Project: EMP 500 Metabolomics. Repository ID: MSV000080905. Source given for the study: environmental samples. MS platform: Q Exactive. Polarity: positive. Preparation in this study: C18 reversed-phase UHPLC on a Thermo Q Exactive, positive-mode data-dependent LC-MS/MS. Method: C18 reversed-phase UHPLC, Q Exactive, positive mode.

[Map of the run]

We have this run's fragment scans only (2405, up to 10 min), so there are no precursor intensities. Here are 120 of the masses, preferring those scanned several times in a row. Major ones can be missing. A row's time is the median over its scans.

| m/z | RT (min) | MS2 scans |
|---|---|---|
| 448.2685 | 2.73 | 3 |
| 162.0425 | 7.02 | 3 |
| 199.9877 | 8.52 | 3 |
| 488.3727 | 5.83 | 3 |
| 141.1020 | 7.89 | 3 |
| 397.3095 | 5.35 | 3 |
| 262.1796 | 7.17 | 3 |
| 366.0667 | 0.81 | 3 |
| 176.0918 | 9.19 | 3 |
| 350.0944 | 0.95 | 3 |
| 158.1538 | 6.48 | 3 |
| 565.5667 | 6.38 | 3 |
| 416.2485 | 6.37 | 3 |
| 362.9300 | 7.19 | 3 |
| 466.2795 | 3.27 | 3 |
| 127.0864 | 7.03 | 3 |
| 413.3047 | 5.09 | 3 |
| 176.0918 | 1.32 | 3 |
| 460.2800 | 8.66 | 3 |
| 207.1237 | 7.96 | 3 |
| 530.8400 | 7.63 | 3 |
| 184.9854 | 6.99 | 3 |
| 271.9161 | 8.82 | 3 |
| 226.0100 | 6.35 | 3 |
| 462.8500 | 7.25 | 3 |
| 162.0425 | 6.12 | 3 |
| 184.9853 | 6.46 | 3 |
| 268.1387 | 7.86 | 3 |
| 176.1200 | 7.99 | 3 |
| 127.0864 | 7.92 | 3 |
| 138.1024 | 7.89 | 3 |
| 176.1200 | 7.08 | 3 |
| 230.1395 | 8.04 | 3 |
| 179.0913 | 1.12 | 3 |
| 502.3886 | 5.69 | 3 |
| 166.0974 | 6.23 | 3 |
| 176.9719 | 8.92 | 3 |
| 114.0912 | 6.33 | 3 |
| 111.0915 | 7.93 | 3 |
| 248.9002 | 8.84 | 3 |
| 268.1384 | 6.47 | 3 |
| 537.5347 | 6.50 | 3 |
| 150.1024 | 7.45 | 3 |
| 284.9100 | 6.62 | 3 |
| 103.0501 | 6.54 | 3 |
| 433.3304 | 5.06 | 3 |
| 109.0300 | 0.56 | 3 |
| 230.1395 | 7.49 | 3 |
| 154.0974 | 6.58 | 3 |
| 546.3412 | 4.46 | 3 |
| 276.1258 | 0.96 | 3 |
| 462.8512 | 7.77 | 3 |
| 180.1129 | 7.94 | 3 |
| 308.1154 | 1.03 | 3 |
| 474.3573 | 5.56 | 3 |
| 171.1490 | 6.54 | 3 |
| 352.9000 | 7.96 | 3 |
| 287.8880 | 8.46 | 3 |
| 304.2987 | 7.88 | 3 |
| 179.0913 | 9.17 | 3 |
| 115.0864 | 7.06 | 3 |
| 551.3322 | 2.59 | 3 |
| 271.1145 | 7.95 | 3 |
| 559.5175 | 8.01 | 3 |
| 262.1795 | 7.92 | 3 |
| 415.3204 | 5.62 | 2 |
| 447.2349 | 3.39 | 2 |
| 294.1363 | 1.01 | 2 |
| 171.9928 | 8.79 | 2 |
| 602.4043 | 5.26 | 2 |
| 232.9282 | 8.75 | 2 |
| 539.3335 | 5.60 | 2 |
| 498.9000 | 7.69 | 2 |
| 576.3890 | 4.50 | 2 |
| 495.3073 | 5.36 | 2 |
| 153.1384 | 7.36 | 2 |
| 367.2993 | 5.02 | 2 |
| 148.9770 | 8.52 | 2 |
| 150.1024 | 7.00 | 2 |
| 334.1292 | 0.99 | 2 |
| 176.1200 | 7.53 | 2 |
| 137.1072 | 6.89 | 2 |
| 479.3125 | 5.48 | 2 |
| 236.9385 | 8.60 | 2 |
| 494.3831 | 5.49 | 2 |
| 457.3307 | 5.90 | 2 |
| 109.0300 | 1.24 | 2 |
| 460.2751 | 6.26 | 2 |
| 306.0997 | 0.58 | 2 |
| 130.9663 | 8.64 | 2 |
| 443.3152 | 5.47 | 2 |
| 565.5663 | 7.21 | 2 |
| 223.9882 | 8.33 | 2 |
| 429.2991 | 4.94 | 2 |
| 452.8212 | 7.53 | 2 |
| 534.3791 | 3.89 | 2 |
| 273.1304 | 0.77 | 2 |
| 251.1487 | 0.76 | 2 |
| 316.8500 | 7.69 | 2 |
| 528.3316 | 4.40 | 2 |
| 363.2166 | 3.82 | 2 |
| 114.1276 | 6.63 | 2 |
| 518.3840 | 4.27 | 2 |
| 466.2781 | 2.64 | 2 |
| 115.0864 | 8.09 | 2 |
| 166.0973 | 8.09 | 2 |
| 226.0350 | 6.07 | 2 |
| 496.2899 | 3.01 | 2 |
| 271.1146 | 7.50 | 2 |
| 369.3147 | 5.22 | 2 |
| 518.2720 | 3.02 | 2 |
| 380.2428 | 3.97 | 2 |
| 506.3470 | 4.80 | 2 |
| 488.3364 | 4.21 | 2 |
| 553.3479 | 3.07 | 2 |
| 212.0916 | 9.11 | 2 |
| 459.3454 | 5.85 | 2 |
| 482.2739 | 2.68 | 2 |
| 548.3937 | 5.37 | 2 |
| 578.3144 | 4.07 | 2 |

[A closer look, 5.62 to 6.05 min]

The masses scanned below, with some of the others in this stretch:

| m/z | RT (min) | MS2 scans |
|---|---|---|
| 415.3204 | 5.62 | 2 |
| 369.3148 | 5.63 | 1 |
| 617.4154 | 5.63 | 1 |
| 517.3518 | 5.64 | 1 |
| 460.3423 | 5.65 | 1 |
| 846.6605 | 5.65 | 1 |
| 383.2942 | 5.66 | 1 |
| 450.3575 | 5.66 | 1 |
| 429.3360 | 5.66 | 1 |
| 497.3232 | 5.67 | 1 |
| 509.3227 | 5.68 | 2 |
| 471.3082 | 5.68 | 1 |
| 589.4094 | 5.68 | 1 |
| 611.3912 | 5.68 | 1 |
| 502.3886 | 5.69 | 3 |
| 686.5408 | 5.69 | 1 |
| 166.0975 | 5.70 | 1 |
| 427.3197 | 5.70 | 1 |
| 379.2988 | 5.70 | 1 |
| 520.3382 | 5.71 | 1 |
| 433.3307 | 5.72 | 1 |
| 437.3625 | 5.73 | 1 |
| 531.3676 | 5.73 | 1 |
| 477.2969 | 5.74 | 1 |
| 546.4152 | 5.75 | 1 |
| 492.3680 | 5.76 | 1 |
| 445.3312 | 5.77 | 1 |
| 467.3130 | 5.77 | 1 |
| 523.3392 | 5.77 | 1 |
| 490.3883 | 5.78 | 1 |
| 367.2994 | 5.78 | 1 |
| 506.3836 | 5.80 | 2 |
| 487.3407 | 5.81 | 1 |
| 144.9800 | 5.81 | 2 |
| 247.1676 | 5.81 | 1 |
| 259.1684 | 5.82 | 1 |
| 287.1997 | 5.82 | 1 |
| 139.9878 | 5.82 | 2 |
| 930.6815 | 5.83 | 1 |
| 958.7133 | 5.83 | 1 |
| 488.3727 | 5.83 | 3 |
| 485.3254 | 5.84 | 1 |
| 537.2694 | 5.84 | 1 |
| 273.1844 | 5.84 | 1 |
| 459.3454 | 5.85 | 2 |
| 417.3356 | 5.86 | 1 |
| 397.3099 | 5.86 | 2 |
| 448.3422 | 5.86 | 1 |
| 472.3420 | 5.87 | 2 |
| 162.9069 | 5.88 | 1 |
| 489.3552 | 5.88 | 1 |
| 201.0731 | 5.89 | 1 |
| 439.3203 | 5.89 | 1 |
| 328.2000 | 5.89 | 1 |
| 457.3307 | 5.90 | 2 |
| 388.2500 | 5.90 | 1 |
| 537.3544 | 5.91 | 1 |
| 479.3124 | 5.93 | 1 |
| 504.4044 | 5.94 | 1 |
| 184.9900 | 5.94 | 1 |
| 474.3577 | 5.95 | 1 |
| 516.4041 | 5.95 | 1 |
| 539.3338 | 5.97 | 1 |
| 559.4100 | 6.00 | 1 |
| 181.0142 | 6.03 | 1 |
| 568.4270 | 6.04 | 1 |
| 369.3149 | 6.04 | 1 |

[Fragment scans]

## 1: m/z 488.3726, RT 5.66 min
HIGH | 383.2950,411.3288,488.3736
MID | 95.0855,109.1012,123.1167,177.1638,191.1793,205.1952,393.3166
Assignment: Best ion formula, uncertain: C30H50NO4+.
Fragment ions:
  488.3736 = C30H50NO4+ (precursor)
  393.3166 = C28H41O+
  383.2950 = C26H39O2+ (loss of C4H11NO2)
  205.1952 = C15H25+
  191.1793 = C14H23+
  177.1638 = C13H21+
  123.1167 = C9H15+
  109.1012 = C8H13+
  95.0855 = C7H11+

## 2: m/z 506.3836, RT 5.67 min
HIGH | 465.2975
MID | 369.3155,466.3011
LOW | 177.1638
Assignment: Best ion formula, uncertain: C30H52NO5+. Some main peaks are unassigned, so the spectrum may be mixed.

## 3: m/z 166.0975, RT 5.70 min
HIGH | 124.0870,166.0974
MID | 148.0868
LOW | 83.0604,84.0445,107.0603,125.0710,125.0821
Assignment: Ion C8H12N3O+, likely [M+H]+ of C8H11N3O; structure open.
Fragment ions:
  166.0974 = C8H12N3O+ (precursor)
  148.0868 = C8H10N3+ (loss of H2O)
  125.0710 = C6H9N2O+ (loss of C2H3N)
  124.0870 = C6H10N3+ (loss of C2H2O)
  107.0603 = C6H7N2+ (loss of C2H5NO)
  84.0445 = C4H6NO+ (loss of C4H6N2)
  83.0604 = C4H7N2+ (loss of C4H5NO)
Ranked candidates for C8H11N3O [M+H]+:
  N-(2,5-dimethylpyrimidin-4-yl)acetamide, CC(=O)Nc1nc(C)ncc1C (in silico) 0.09
  CC(=O)Nc1cnc(C)nc1C (in silico) 0.04
  CC(=O)Nc1nc(C)cnc1C (in silico) 0.04
  not listed 0.83

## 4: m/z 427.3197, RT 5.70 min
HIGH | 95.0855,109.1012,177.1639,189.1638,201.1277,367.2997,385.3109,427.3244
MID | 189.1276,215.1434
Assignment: Mass differences fit C2H2O to 385.3109, C2H4O2 to 367.2997. Ranked ion formulas (unconfirmed): C28H43O3+ 0.89. Under C28H43O3+: fragments: 385.3109 C26H41O2+, 367.2997 C26H39O+, 215.1434 C15H19O+, 201.1277 C14H17O+, 189.1638 C14H21+, 189.1276 C13H17O+, 177.1639 C13H21+, 109.1012 C8H13+, 95.0855 C7H11+. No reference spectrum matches. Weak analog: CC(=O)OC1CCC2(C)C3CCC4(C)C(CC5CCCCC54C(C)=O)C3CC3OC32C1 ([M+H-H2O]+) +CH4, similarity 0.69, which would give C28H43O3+.

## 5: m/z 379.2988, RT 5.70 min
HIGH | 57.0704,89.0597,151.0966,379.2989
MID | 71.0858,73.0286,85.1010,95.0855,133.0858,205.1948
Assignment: Composition C27H39O+; not identified further. May be an in-source fragment.

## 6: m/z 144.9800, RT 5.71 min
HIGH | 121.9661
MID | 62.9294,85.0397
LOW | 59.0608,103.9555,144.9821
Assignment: Likely inorganic or metal-containing ion. A better scan would help confirm this.

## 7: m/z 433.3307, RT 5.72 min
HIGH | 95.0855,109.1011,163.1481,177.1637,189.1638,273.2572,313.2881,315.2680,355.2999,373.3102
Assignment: Composition C27H45O4+; not identified further.
Fragment ions:
  373.3102 = C25H41O2+ (loss of C2H4O2)
  355.2999 = C25H39O+ (loss of C2H6O3)
  315.2680 = C22H35O+ (loss of C5H10O3)
  313.2881 = C23H37+ (loss of C4H8O4)
  273.2572 = C20H33+ (loss of C7H12O4)
  189.1638 = C14H21+
  177.1637 = C13H21+
  163.1481 = C12H19+
  109.1011 = C8H13+
  95.0855 = C7H11+

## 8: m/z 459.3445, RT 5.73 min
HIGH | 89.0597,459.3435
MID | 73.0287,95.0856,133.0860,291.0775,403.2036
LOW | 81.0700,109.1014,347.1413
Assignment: Fragments with one fitting formula: 133.0860 C6H13O3+, 109.1014 C8H13+, 95.0856 C7H11+, 89.0597 C4H9O2+, 81.0700 C6H9+, 73.0287 C3H5O2+. No confident formula. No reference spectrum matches.

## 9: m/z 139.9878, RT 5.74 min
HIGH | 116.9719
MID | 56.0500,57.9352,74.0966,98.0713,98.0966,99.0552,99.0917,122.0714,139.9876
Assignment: Reads as nickel adduct ion (NiC4H6N2+).

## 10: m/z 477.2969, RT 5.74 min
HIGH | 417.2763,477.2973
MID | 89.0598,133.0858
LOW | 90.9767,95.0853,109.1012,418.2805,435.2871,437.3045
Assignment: Ion C29H42NaO4+, likely [M+Na]+ of C29H42O4; structure open.
Fragment ions:
  477.2973 = C29H42NaO4+ (precursor)
  435.2871 = C27H40NaO3+ (loss of C2H2O)
  417.2763 = C27H38NaO2+ (loss of C2H4O2)
  109.1012 = C8H13+
  95.0853 = C7H11+

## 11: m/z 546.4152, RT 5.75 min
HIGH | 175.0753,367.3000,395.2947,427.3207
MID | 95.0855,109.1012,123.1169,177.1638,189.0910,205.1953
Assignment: Ion C33H56NO5+, likely [M+NH4]+ of C33H52O5; structure open.
Fragment ions:
  427.3207 = C28H43O3+ (loss of C5H13NO2)
  367.3000 = C26H39O+ (loss of C7H17NO4)
  205.1953 = C15H25+
  189.0910 = C12H13O2+
  177.1638 = C13H21+
  175.0753 = C11H11O2+
  123.1169 = C9H15+
  109.1012 = C8H13+
  95.0855 = C7H11+

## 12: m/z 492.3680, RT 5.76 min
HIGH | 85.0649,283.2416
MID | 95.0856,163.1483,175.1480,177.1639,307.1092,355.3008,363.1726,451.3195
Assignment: Best ion formula, uncertain: C29H50NO5+.
Fragment ions:
  355.3008 = C25H39O+ (loss of C4H11NO4)
  283.2416 = C21H31+
  177.1639 = C13H21+
  175.1480 = C13H19+
  163.1483 = C12H19+
  95.0856 = C7H11+
  85.0649 = C5H9O+

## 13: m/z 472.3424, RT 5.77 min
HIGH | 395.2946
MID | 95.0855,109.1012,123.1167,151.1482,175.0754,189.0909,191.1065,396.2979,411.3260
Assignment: Ion C29H46NO4+, likely [M+NH4]+ of C29H42O4; structure open.
Fragment ions:
  411.3260 = C28H43O2+ (loss of CH3NO2)
  395.2946 = C27H39O2+ (loss of C2H7NO2)
  191.1065 = C12H15O2+
  189.0909 = C12H13O2+
  175.0754 = C11H11O2+
  151.1482 = C11H19+
  123.1167 = C9H15+
  109.1012 = C8H13+
  95.0855 = C7H11+

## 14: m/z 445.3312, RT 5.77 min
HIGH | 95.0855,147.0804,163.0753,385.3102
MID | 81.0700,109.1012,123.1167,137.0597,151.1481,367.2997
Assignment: Composition C28H45O4+; not identified further.
Fragment ions:
  385.3102 = C26H41O2+ (loss of C2H4O2)
  367.2997 = C26H39O+ (loss of C2H6O3)
  163.0753 = C10H11O2+
  151.1481 = C11H19+
  147.0804 = C10H11O+
  137.0597 = C8H9O2+
  123.1167 = C9H15+
  109.1012 = C8H13+
  95.0855 = C7H11+
  81.0700 = C6H9+

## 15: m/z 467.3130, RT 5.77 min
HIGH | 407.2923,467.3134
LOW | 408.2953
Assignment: Ion C28H44NaO4+, likely [M+Na]+ of C28H44O4; structure open.
Fragment ions:
  467.3134 = C28H44NaO4+ (precursor)
  407.2923 = C26H40NaO2+ (loss of C2H4O2)

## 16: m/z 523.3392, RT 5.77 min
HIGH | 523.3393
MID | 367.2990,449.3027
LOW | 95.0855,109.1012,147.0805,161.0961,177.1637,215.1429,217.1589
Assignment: Fragments with one fitting formula: 109.1012 C8H13+, 95.0855 C7H11+. Ranked ion formulas (unconfirmed): C33H47O5+ 0.24. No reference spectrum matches.

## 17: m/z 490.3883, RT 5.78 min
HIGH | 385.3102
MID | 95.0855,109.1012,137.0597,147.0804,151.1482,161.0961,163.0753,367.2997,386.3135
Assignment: Ion C30H52NO4+, likely [M+NH4]+ of C30H48O4; structure open.
Fragment ions:
  385.3102 = C26H41O2+ (loss of C4H11NO2)
  163.0753 = C10H11O2+
  161.0961 = C11H13O+
  151.1482 = C11H19+
  147.0804 = C10H11O+
  137.0597 = C8H9O2+
  109.1012 = C8H13+
  95.0855 = C7H11+

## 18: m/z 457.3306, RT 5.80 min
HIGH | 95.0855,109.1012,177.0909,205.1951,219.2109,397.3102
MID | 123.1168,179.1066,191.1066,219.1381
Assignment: Ion C29H45O4+, likely [M+H]+ of C29H44O4; structure open.
Fragment ions:
  397.3102 = C27H41O2+ (loss of C2H4O2)
  219.2109 = C16H27+
  219.1381 = C14H19O2+
  205.1951 = C15H25+
  191.1066 = C12H15O2+
  179.1066 = C11H15O2+
  177.0909 = C11H13O2+
  123.1168 = C9H15+
  109.1012 = C8H13+
  95.0855 = C7H11+

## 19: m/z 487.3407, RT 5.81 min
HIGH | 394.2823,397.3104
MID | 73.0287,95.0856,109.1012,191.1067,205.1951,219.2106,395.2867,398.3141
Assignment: Ion C30H47O5+, likely [M+H]+ of C30H46O5; structure open.
Fragment ions:
  397.3104 = C27H41O2+ (loss of C3H6O3)
  219.2106 = C16H27+
  205.1951 = C15H25+
  191.1067 = C12H15O2+
  109.1012 = C8H13+
  95.0856 = C7H11+
  73.0287 = C3H5O2+

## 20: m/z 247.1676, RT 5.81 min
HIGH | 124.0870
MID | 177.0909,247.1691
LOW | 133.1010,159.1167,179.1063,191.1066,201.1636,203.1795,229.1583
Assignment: Possibly a dimer of the ion at 124.0870. Fragments with one fitting formula: 159.1167 C12H15+, 133.1010 C10H13+, 124.0870 C6H10N3+. No confident formula. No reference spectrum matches.

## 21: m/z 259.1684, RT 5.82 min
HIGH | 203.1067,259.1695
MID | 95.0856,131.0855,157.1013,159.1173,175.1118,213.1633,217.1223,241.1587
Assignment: Composition C17H23O2+; not identified further.
Fragment ions:
  259.1695 = C17H23O2+ (precursor)
  241.1587 = C17H21O+ (loss of H2O)
  217.1223 = C14H17O2+ (loss of C3H6)
  213.1633 = C16H21+ (loss of CH2O2)
  203.1067 = C13H15O2+ (loss of C4H8)
  175.1118 = C12H15O+ (loss of C5H8O)
  159.1173 = C12H15+ (loss of C5H8O2)
  157.1013 = C12H13+ (loss of C5H10O2)
  131.0855 = C10H11+ (loss of C7H12O2)
  95.0856 = C7H11+ (loss of C10H12O2)

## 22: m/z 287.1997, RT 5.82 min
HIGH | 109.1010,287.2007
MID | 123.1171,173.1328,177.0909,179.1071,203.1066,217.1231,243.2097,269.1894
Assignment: Composition C19H27O2+; not identified further.
Fragment ions:
  287.2007 = C19H27O2+ (precursor)
  269.1894 = C19H25O+ (loss of H2O)
  243.2097 = C18H27+ (loss of CO2)
  217.1231 = C14H17O2+ (loss of C5H10)
  203.1066 = C13H15O2+ (loss of C6H12)
  179.1071 = C11H15O2+ (loss of C8H12)
  177.0909 = C11H13O2+ (loss of C8H14)
  173.1328 = C13H17+ (loss of C6H10O2)
  123.1171 = C9H15+ (loss of C10H12O2)
  109.1010 = C8H13+ (loss of C11H14O2)

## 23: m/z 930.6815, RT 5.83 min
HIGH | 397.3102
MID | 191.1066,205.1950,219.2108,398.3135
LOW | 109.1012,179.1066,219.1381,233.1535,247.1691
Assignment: Comes out with scan 18, and together they fit one molecule, C29H44O4, as [M+H]+ there and [2M+NH4]+ here. That would make the ion C58H92NO8+.
Fragment ions:
  397.3102 = C27H41O2+
  247.1691 = C16H23O2+
  233.1535 = C15H21O2+
  219.2108 = C16H27+
  219.1381 = C14H19O2+
  205.1950 = C15H25+
  191.1066 = C12H15O2+
  179.1066 = C11H15O2+
  109.1012 = C8H13+

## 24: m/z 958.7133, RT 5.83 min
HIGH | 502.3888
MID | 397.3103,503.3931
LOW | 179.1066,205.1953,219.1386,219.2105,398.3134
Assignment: Ion C60H96NO8+, likely [2M+NH4]+ of C30H46O4; structure open. This ion alone may not settle the call.
Fragment ions:
  502.3888 = C31H52NO4+
  397.3103 = C27H41O2+
  219.2105 = C16H27+
  219.1386 = C14H19O2+
  205.1953 = C15H25+
  179.1066 = C11H15O2+

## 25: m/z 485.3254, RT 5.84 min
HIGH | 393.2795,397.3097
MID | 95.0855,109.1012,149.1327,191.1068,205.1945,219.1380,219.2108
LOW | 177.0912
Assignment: Ion C30H45O5+, likely [M+H]+ of C30H44O5; structure open.
Fragment ions:
  397.3097 = C27H41O2+ (loss of C3H4O3)
  393.2795 = C27H37O2+ (loss of C3H8O3)
  219.2108 = C16H27+
  219.1380 = C14H19O2+
  205.1945 = C15H25+
  191.1068 = C12H15O2+
  177.0912 = C11H13O2+
  149.1327 = C11H17+
  109.1012 = C8H13+
  95.0855 = C7H11+

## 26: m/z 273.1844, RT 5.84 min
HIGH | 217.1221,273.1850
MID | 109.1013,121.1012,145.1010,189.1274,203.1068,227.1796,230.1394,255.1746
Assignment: Composition C18H25O2+; not identified further.
Fragment ions:
  273.1850 = C18H25O2+ (precursor)
  255.1746 = C18H23O+ (loss of H2O)
  227.1796 = C17H23+ (loss of CH2O2)
  217.1221 = C14H17O2+ (loss of C4H8)
  203.1068 = C13H15O2+ (loss of C5H10)
  189.1274 = C13H17O+ (loss of C5H8O)
  145.1010 = C11H13+ (loss of C7H12O2)
  121.1012 = C9H13+ (loss of C9H12O2)
  109.1013 = C8H13+ (loss of C10H12O2)

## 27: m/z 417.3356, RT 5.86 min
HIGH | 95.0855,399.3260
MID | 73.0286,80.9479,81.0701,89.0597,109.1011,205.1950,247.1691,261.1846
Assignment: Ion C27H45O3+, likely [M+H]+ of C27H44O3; structure open.
Fragment ions:
  399.3260 = C27H43O2+ (loss of H2O)
  261.1846 = C17H25O2+ (loss of C10H20O)
  247.1691 = C16H23O2+ (loss of C11H22O)
  205.1950 = C15H25+
  109.1011 = C8H13+
  95.0855 = C7H11+
  81.0701 = C6H9+
  73.0286 = C3H5O2+
Ranked candidates:
  CCC1(C)CCCC2(C)C1CCC1(C)C2CC(O)C2(C)C3C(=O)OC(C)C3CCC12 as [M+H]+ (in silico) 0.07
  CCC1C(O)C2C(CCC3(C)C(C(C)CCC(=O)O)CCC23C)C2(C)CCC(O)CC12 as [M+H-H2O]+ 0.06
  CCC1C(O)C2C3CCC(C(C)CCC(=O)O)C3C(C)(C)CC2C2(C)CCC(O)CC12 as [M+H-H2O]+ 0.04
  not listed 0.83

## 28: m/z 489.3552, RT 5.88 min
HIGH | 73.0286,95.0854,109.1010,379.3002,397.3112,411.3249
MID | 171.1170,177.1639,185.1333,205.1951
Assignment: Best ion formula, uncertain: C30H49O5+.
Fragment ions:
  411.3249 = C28H43O2+ (loss of C2H6O3)
  397.3112 = C27H41O2+ (loss of C3H8O3)
  379.3002 = C27H39O+
  205.1951 = C15H25+
  185.1333 = C14H17+
  177.1639 = C13H21+
  171.1170 = C13H15+
  109.1010 = C8H13+
  95.0854 = C7H11+
  73.0286 = C3H5O2+

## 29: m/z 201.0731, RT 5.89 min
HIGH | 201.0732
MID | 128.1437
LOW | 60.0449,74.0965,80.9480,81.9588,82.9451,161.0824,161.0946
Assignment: Likely inorganic or metal-containing ion. A better scan would help confirm this.

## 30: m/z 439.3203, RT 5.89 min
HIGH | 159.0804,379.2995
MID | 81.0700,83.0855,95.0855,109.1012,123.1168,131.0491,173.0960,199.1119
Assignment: Composition C29H43O3+; not identified further.
Fragment ions:
  379.2995 = C27H39O+ (loss of C2H4O2)
  199.1119 = C14H15O+
  173.0960 = C12H13O+
  159.0804 = C11H11O+
  131.0491 = C9H7O+
  123.1168 = C9H15+
  109.1012 = C8H13+
  95.0855 = C7H11+
  83.0855 = C6H11+
  81.0700 = C6H9+

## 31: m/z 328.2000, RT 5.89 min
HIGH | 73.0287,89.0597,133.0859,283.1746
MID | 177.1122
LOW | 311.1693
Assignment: Fragments with one fitting formula: 133.0859 C6H13O3+, 89.0597 C4H9O2+, 73.0287 C3H5O2+. No confident formula. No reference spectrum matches.

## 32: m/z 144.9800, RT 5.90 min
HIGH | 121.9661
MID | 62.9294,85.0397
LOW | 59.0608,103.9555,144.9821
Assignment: Likely inorganic or metal-containing ion. A better scan would help confirm this.

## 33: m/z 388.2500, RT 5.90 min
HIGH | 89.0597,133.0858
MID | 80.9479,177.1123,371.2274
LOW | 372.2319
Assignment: Fragments with one fitting formula: 133.0858 C6H13O3+, 89.0597 C4H9O2+. Ranked ion formulas (unconfirmed): C20H38NO4S+ 0.41. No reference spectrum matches.

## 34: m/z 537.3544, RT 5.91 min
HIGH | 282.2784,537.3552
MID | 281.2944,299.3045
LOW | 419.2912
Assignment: Composition C32H50NaO5+; not identified further. This ion alone may not settle the call.

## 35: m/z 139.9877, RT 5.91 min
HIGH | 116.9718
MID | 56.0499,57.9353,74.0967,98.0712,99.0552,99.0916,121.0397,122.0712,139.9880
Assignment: Reads as nickel adduct ion (NiC4H6N2+).

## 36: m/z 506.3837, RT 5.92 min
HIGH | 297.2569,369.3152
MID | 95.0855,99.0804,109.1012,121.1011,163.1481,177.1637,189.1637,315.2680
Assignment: Ion C30H52NO5+, likely [M+NH4]+ of C30H48O5; structure open.
Fragment ions:
  369.3152 = C26H41O+ (loss of C4H11NO4)
  315.2680 = C22H35O+ (loss of C8H17NO4)
  297.2569 = C22H33+
  189.1637 = C14H21+
  177.1637 = C13H21+
  163.1481 = C12H19+
  121.1011 = C9H13+
  109.1012 = C8H13+
  99.0804 = C6H11O+
  95.0855 = C7H11+

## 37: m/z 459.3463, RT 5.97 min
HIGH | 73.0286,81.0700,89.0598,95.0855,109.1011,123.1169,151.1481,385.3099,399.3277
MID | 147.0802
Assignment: Composition C29H47O4+; not identified further.
Fragment ions:
  399.3277 = C27H43O2+ (loss of C2H4O2)
  385.3099 = C26H41O2+ (loss of C3H6O2)
  151.1481 = C11H19+
  147.0802 = C10H11O+
  123.1169 = C9H15+
  109.1011 = C8H13+
  95.0855 = C7H11+
  81.0700 = C6H9+
  73.0286 = C3H5O2+

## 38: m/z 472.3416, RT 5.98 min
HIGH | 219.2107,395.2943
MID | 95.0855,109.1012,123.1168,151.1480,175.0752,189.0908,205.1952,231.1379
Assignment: Ion C29H46NO4+, likely [M+NH4]+ of C29H42O4; structure open.
Fragment ions:
  395.2943 = C27H39O2+ (loss of C2H7NO2)
  231.1379 = C15H19O2+
  219.2107 = C16H27+
  205.1952 = C15H25+
  189.0908 = C12H13O2+
  175.0752 = C11H11O2+
  151.1480 = C11H19+
  123.1168 = C9H15+
  109.1012 = C8H13+
  95.0855 = C7H11+

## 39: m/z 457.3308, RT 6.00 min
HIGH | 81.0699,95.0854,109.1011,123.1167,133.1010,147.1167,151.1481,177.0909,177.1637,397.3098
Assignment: Composition C29H45O4+; not identified further.
Fragment ions:
  397.3098 = C27H41O2+ (loss of C2H4O2)
  177.1637 = C13H21+
  177.0909 = C11H13O2+
  151.1481 = C11H19+
  147.1167 = C11H15+
  133.1010 = C10H13+
  123.1167 = C9H15+
  109.1011 = C8H13+
  95.0854 = C7H11+
  81.0699 = C6H9+

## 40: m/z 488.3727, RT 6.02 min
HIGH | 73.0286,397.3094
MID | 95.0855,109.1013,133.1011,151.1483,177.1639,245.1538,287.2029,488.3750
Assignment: Elutes with scan 24, and the two masses fit one molecule, C30H46O4, as [2M+NH4]+ there and [M+NH4]+ here. The ion is then C30H50NO4+.
Fragment ions:
  488.3750 = C30H50NO4+ (precursor)
  397.3094 = C27H41O2+ (loss of C3H9NO2)
  245.1538 = C16H21O2+
  177.1639 = C13H21+
  151.1483 = C11H19+
  133.1011 = C10H13+
  109.1013 = C8H13+
  95.0855 = C7H11+
  73.0286 = C3H5O2+

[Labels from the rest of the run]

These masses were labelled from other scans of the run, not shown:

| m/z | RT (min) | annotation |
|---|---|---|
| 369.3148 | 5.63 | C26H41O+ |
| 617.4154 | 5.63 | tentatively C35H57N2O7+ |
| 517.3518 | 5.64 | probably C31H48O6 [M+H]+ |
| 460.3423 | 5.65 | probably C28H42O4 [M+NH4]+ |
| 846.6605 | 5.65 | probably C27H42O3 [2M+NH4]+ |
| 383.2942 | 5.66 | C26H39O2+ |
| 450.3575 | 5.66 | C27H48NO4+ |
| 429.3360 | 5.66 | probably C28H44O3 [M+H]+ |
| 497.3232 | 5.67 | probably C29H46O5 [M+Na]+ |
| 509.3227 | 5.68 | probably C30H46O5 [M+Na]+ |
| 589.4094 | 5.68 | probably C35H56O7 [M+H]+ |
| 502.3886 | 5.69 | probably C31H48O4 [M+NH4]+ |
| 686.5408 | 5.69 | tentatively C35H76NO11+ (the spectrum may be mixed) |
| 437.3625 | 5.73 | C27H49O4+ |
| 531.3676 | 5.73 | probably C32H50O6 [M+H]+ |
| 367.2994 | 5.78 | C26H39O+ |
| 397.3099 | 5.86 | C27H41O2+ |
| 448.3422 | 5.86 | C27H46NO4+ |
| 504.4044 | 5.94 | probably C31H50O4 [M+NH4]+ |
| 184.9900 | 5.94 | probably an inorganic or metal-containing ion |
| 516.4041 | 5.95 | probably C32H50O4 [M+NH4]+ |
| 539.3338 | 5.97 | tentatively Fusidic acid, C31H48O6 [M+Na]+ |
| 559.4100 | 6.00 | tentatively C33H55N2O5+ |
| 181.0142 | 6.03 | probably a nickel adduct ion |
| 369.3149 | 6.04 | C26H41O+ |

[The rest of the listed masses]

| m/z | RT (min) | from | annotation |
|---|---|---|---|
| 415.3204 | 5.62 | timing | probably [M+H]+ of the molecule that gives 846.6605 (C27H42O3) |
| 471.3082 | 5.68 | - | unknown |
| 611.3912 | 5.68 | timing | probably [M+Na]+ of the molecule that gives 589.4094 (C35H56O7) |
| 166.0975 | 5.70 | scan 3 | probably C8H11N3O [M+H]+ |
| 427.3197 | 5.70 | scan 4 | unknown |
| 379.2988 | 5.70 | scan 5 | probably C27H39O+ |
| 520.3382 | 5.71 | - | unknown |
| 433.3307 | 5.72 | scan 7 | C27H45O4+ |
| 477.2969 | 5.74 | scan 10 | probably C29H42O4 [M+Na]+ |
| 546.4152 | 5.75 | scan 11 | probably C33H52O5 [M+NH4]+ |
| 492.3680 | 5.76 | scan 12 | tentatively C29H50NO5+ |
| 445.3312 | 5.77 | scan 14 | C28H45O4+ |
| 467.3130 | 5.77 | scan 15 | probably C28H44O4 [M+Na]+ |
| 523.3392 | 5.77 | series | probably an ethoxylated polymer, in a series with steps of C2H4O |
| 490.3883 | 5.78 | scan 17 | probably C30H48O4 [M+NH4]+ |
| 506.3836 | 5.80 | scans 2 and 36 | probably C30H48O5 [M+NH4]+ |
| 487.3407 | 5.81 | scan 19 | probably C30H46O5 [M+H]+ |
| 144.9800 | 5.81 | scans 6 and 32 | probably an inorganic or metal-containing ion |
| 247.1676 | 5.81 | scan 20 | unknown |
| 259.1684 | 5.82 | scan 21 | C17H23O2+ |
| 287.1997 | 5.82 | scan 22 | C19H27O2+ |
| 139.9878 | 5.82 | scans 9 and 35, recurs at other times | probably a nickel adduct ion (perhaps background, or a peak's tail) |
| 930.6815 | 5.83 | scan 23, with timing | probably [2M+NH4]+ of the molecule that gives 457.3307 (C29H44O4) |
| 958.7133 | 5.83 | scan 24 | probably C30H46O4 [2M+NH4]+ |
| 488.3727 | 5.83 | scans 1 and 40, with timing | probably [M+NH4]+ of the molecule that gives 958.7133 (C30H46O4) |
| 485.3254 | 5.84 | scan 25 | probably C30H44O5 [M+H]+ |
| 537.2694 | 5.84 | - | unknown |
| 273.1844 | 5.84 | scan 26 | C18H25O2+ |
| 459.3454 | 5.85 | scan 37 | C29H47O4+ |
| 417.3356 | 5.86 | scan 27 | probably C27H44O3 [M+H]+ |
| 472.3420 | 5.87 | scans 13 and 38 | probably C29H42O4 [M+NH4]+ |
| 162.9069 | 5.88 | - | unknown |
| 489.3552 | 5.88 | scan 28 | tentatively C30H49O5+ |
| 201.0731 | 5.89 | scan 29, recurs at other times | probably an inorganic or metal-containing ion (perhaps background, or a peak's tail) |
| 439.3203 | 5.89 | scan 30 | C29H43O3+ |
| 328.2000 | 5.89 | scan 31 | unknown |
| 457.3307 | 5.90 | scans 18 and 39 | probably C29H44O4 [M+H]+ |
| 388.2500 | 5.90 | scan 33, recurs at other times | unknown (perhaps background, or a peak's tail) |
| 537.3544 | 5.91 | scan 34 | probably C32H50NaO5+ |
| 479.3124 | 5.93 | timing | probably [M+Na]+ of the molecule that gives 457.3307 (C29H44O4) |
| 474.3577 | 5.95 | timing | probably [M+NH4]+ of the molecule that gives 457.3307 (C29H44O4) |
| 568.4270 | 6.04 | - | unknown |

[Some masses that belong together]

- At 5.65 min, 2 masses probably come from one molecule, C27H42O3: 846.6605 [2M+NH4]+ and 415.3204 [M+H]+.
- At 5.68 min, 2 masses probably come from one molecule, C35H56O7: 589.4094 [M+H]+ and 611.3912 [M+Na]+.
- At 5.83 min, 2 masses probably come from one molecule, C30H46O4: 958.7133 [2M+NH4]+ and 488.3727 [M+NH4]+.
- At 5.90 min, 4 masses probably come from one molecule, C29H44O4: 457.3307 [M+H]+, 479.3124 [M+Na]+, 474.3577 [M+NH4]+ and 930.6815 [2M+NH4]+.